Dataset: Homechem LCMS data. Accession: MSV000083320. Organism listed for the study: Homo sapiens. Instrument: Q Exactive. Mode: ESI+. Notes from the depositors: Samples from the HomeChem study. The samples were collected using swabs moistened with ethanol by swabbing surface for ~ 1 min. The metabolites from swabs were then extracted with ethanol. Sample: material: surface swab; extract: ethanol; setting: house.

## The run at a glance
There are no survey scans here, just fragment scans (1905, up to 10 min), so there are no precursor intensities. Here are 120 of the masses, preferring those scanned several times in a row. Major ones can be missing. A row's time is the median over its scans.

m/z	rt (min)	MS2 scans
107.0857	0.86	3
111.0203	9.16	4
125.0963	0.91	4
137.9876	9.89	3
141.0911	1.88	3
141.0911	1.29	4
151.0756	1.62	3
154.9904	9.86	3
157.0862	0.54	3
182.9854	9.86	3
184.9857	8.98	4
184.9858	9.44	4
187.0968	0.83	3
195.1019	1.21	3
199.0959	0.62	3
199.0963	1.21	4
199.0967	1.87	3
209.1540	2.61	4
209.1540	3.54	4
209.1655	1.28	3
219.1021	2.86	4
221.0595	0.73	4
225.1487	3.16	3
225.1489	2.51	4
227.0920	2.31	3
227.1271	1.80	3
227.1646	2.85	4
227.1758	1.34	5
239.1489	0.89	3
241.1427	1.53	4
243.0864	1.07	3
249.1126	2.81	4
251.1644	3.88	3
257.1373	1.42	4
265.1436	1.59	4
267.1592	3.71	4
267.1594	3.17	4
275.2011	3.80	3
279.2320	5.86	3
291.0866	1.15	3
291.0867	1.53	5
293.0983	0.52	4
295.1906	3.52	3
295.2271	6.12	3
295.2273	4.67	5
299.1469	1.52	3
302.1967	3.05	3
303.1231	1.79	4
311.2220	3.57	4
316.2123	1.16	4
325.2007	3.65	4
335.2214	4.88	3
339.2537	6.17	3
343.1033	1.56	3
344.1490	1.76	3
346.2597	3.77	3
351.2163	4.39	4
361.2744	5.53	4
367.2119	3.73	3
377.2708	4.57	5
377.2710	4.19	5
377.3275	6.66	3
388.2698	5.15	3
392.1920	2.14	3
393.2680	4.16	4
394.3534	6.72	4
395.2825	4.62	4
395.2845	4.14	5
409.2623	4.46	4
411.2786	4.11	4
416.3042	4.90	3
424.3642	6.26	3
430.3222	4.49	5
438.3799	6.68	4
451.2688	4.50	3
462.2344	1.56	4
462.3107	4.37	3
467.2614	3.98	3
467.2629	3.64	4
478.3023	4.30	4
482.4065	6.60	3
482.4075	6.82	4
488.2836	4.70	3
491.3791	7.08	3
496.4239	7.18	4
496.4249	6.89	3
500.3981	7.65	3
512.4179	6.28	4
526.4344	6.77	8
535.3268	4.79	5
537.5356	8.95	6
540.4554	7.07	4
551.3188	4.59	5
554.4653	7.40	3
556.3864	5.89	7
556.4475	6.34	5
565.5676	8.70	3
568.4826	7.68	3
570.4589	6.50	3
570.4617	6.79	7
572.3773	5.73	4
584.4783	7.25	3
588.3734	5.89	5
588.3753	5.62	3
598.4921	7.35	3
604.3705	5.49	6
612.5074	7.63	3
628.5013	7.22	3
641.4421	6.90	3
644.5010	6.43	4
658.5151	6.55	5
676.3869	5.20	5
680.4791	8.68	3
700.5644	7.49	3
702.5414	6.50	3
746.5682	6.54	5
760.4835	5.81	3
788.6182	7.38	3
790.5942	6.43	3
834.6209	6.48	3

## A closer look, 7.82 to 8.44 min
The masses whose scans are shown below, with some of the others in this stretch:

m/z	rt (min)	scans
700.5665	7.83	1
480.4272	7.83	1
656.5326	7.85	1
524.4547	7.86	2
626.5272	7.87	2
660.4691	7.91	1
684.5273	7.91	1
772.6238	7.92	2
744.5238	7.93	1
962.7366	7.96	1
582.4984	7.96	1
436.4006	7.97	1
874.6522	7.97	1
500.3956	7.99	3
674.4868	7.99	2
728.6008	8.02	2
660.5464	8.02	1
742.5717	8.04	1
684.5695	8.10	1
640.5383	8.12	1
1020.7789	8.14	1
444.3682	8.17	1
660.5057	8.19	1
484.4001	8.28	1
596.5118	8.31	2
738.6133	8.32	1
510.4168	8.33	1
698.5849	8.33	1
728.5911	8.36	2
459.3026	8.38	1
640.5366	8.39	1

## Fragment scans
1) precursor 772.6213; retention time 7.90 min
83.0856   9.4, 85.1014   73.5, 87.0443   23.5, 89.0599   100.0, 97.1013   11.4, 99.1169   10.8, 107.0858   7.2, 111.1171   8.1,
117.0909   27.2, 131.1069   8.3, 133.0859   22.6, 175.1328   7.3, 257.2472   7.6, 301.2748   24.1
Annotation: Fragments with one fitting formula: 131.1069 C7H15O2+, 111.1171 C8H15+, 107.0858 C8H11+, 99.1169 C7H15+, 97.1013 C7H13+, 89.0599 C4H9O2+, 87.0443 C4H7O2+, 85.1014 C6H13+, 83.0856 C6H11+. Often a marker: 89.0599 (polyethylene glycol unit); isomers are possible.

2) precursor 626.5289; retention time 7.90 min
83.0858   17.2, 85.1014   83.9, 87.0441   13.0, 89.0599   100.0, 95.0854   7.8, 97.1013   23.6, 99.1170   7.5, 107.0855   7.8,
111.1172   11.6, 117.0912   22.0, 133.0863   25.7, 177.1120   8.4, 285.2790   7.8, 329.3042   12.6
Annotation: Fragments with one fitting formula: 117.0912 C6H13O2+, 111.1172 C8H15+, 107.0855 C8H11+, 99.1170 C7H15+, 97.1013 C7H13+, 95.0854 C7H11+, 89.0599 C4H9O2+, 87.0441 C4H7O2+, 85.1014 C6H13+, 83.0858 C6H11+. Often a marker: 89.0599 (polyethylene glycol unit); isomers are possible.

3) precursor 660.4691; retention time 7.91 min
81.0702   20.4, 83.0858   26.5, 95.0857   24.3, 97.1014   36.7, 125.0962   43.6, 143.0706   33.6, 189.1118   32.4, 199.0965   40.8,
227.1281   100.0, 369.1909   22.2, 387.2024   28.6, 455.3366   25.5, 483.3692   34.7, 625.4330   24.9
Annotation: Tentative composition C35H66NO10+.
Peaks: 81.0702 C6H9+; 83.0858 C6H11+; 95.0857 C7H11+; 97.1014 C7H13+; 143.0706 C7H11O3+; 189.1118 C9H17O4+; 199.0965 C10H15O4+; 227.1281 C12H19O4+; 387.2024 C19H31O8+; 455.3366 C26H47O6+; 483.3692 C28H51O6+; 625.4330 C35H61O9+

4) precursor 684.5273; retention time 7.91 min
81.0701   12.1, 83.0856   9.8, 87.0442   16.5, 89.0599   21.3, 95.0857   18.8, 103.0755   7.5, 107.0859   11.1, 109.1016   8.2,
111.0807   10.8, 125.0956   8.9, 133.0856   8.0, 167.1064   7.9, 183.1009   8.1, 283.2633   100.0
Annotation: C35H74NO11+; most likely C35H70O11 as [M+NH4]+. No structure assigned. A better scan would help confirm this. (p = 0.87).
Candidates for C35H70O11 [M+NH4]+, with the chance of each: C=CCOCCOCCOCCOCCOCCOCCOCCOCCOCCOCCOCCCCCCCCCCCC, p=0.36; CCCCCCCCCCCCOCCOCCOCCOCCOCCOCCOCCOCCOCCOC1CCCCO1, p=0.04; CCCCCCCCCCCCOCCOCCOCCOCCOCCOCCOCCOCCOCCC(=O)OC(C)(C)C, p=0.03; not listed, p=0.57
Peaks: 81.0701 C6H9+; 83.0856 C6H11+; 87.0442 C4H7O2+; 89.0599 C4H9O2+; 95.0857 C7H11+; 103.0755 C5H11O2+; 107.0859 C8H11+; 109.1016 C8H13+; 111.0807 C7H11O+; 167.1064 C10H15O2+; 183.1009 C10H15O3+; 283.2633 C18H35O2+

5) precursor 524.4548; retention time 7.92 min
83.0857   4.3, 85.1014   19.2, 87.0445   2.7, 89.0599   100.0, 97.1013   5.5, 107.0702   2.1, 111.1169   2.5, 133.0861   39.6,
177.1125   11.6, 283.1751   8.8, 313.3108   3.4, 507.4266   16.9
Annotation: Tentatively CCCCCCCCCCCCCCCCOCCOCCOCCOCCOCCOCCO or a related isomer (C28H58O7, [M+NH4]+). (p = 0.57). Class: Organooxygen compounds.
Peaks: 83.0857 C6H11+; 85.1014 C6H13+; 97.1013 C7H13+; 283.1751 C12H27O7+; 507.4266 C28H59O7+

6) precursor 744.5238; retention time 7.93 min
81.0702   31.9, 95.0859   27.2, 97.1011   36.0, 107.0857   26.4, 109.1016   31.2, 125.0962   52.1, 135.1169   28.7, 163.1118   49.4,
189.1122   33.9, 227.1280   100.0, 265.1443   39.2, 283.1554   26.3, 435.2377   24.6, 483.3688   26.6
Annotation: Tentative composition C40H74NO11+.
Peaks: 81.0702 C6H9+; 95.0859 C7H11+; 97.1011 C7H13+; 107.0857 C8H11+; 109.1016 C8H13+; 135.1169 C10H15+; 163.1118 C11H15O+; 189.1122 C9H17O4+; 227.1280 C12H19O4+; 265.1443 C15H21O4+; 283.1554 C15H23O5+; 483.3688 C28H51O6+

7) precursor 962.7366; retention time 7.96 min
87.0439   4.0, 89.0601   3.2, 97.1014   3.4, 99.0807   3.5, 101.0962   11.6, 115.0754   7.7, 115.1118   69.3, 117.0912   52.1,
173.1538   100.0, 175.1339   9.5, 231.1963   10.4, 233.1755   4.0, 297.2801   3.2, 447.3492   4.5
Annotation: Tentative composition C49H104NO16+. (p = 0.50).
Candidates for C49H100O16 [M+NH4]+, with the chance of each: CCCCOCC(C)OCC(C)OCC(C)OCC(C)OCC(C)OCC(C)OCC(C)OCC(C)OCC(C)OCC(C)OCC(C)OCC(C)OCC(C)OCC(C)OCC(C)O (in silico), p=0.13; not listed, p=0.87
Peaks: 101.0962 C6H13O+; 115.0754 C6H11O2+; 115.1118 C7H15O+; 117.0912 C6H13O2+; 173.1538 C10H21O2+; 175.1339 C9H19O3+; 231.1963 C13H27O3+; 233.1755 C12H25O4+; 447.3492 C28H47O4+

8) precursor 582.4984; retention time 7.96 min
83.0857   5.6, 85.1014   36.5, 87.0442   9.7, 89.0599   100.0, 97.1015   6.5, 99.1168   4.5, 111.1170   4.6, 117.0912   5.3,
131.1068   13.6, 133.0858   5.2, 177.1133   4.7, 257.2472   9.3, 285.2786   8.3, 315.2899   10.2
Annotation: Fragments with one fitting formula: 131.1068 C7H15O2+, 117.0912 C6H13O2+, 97.1015 C7H13+, 89.0599 C4H9O2+, 87.0442 C4H7O2+, 85.1014 C6H13+, 83.0857 C6H11+. Often a marker: 89.0599 (polyethylene glycol unit); isomers are possible.

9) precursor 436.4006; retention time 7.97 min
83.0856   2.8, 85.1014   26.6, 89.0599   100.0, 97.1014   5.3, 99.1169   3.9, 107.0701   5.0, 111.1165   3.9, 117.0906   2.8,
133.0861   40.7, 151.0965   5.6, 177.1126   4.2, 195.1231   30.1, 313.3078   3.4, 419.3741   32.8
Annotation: Likely 2-[2-[2-(2-hexadecoxyethoxy)ethoxy]ethoxy]ethanol, CCCCCCCCCCCCCCCCOCCOCCOCCOCCO or a close isomer (C24H50O5, [M+NH4]+). (p = 0.72). Class: Organooxygen compounds.
Peaks: 85.1014 C6H13+; 97.1014 C7H13+; 107.0701 C4H11O3+; 151.0965 C6H15O4+; 195.1231 C8H19O5+; 419.3741 C24H51O5+

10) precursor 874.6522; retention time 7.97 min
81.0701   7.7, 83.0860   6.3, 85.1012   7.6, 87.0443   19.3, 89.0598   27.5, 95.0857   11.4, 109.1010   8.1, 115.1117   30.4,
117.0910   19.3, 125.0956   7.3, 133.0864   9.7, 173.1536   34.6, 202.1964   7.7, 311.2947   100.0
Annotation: Tentative composition C44H92NO15+. (p = 0.67).
Candidates for C44H88O15 [M+NH4]+, with the chance of each: CCCCCCCCCCCCCCCCCC(=O)OCCOCCOCCOCCOCCOCCOCCOCCOCCOCCOCCOCCOCCO (in silico), p=0.20; not listed, p=0.80
Peaks: 81.0701 C6H9+; 83.0860 C6H11+; 85.1012 C6H13+; 87.0443 C4H7O2+; 89.0598 C4H9O2+; 95.0857 C7H11+; 109.1010 C8H13+; 115.1117 C7H15O+; 117.0910 C6H13O2+; 173.1536 C10H21O2+; 311.2947 C20H39O2+

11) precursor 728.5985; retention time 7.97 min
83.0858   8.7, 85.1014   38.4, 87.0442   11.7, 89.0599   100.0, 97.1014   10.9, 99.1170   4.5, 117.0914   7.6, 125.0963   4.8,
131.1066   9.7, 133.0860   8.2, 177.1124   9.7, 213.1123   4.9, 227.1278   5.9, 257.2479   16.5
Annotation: Fragments with one fitting formula: 117.0914 C6H13O2+, 97.1014 C7H13+, 89.0599 C4H9O2+, 87.0442 C4H7O2+, 85.1014 C6H13+, 83.0858 C6H11+. Often a marker: 89.0599 (polyethylene glycol unit); isomers are possible. Ranked ion formulas (unconfirmed): C42H83NO6P+, score 0.22.

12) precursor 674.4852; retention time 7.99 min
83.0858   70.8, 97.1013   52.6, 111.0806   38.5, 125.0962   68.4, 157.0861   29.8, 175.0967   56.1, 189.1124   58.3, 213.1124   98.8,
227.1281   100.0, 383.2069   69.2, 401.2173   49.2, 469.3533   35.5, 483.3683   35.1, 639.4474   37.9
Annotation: Tentative composition C36H68NO10+.
Peaks: 83.0858 C6H11+; 97.1013 C7H13+; 111.0806 C7H11O+; 157.0861 C8H13O3+; 175.0967 C8H15O4+; 189.1124 C9H17O4+; 213.1124 C11H17O4+; 227.1281 C12H19O4+; 401.2173 C20H33O8+; 469.3533 C27H49O6+; 483.3683 C28H51O6+; 639.4474 C36H63O9+

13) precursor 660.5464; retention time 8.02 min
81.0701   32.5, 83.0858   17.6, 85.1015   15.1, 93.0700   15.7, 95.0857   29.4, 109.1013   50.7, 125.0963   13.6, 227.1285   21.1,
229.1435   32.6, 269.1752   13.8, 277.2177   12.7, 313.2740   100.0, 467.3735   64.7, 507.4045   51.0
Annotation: Fragments with one fitting formula: 109.1013 C8H13+, 95.0857 C7H11+, 93.0700 C7H9+, 85.1015 C6H13+, 83.0858 C6H11+, 81.0701 C6H9+.

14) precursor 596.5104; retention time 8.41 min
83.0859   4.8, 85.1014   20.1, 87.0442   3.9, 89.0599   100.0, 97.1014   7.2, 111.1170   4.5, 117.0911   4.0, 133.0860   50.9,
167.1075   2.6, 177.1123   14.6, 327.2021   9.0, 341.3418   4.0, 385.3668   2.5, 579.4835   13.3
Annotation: C32H70NO8+; most likely C32H66O8 as [M+NH4]+. No structure assigned. (p = 0.97). Class: Organooxygen compounds.
Candidates for C32H66O8 [M+NH4]+, with the chance of each: CCCCCCCCCCCCCCCCCCOCCOCCOCCOCCOCCOCCOCCO, p=0.51; not listed, p=0.49
Peaks: 83.0859 C6H11+; 85.1014 C6H13+; 97.1014 C7H13+; 111.1170 C8H15+; 117.0911 C6H13O2+; 327.2021 C14H31O8+; 579.4835 C32H67O8+

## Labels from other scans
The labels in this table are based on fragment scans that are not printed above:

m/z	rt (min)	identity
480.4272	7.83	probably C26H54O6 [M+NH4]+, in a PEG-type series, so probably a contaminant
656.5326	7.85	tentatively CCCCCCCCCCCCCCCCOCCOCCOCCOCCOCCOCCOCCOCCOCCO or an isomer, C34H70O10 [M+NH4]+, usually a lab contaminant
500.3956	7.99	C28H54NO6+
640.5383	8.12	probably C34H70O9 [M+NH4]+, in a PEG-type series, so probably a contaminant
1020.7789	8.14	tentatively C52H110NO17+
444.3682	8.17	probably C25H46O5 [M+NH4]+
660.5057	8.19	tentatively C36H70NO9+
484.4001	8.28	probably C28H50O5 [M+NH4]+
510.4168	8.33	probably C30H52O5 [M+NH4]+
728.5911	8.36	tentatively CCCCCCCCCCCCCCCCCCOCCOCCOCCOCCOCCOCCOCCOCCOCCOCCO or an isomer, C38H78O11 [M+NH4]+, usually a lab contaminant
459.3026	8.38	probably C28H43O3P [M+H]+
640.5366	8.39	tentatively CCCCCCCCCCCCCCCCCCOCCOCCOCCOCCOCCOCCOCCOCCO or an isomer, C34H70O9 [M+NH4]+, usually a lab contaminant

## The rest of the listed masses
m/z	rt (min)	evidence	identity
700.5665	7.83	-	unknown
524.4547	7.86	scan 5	tentatively CCCCCCCCCCCCCCCCOCCOCCOCCOCCOCCOCCO or an isomer, C28H58O7 [M+NH4]+, usually a lab contaminant
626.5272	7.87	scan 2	unknown
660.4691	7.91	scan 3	tentatively C35H66NO10+
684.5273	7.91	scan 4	probably C35H70O11 [M+NH4]+
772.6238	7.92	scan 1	unknown
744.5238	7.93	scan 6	tentatively C40H74NO11+
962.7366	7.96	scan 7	tentatively C49H104NO16+
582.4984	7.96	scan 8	unknown
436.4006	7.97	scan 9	likely 2-[2-[2-(2-hexadecoxyethoxy)ethoxy]ethoxy]ethanol or an isomer, C24H50O5 [M+NH4]+, usually a lab contaminant
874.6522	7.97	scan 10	tentatively C44H92NO15+
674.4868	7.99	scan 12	tentatively C36H68NO10+
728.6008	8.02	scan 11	unknown
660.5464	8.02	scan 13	unknown
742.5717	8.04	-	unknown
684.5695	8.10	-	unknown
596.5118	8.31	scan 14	probably C32H66O8 [M+NH4]+, in a PEG-type series, so probably a contaminant
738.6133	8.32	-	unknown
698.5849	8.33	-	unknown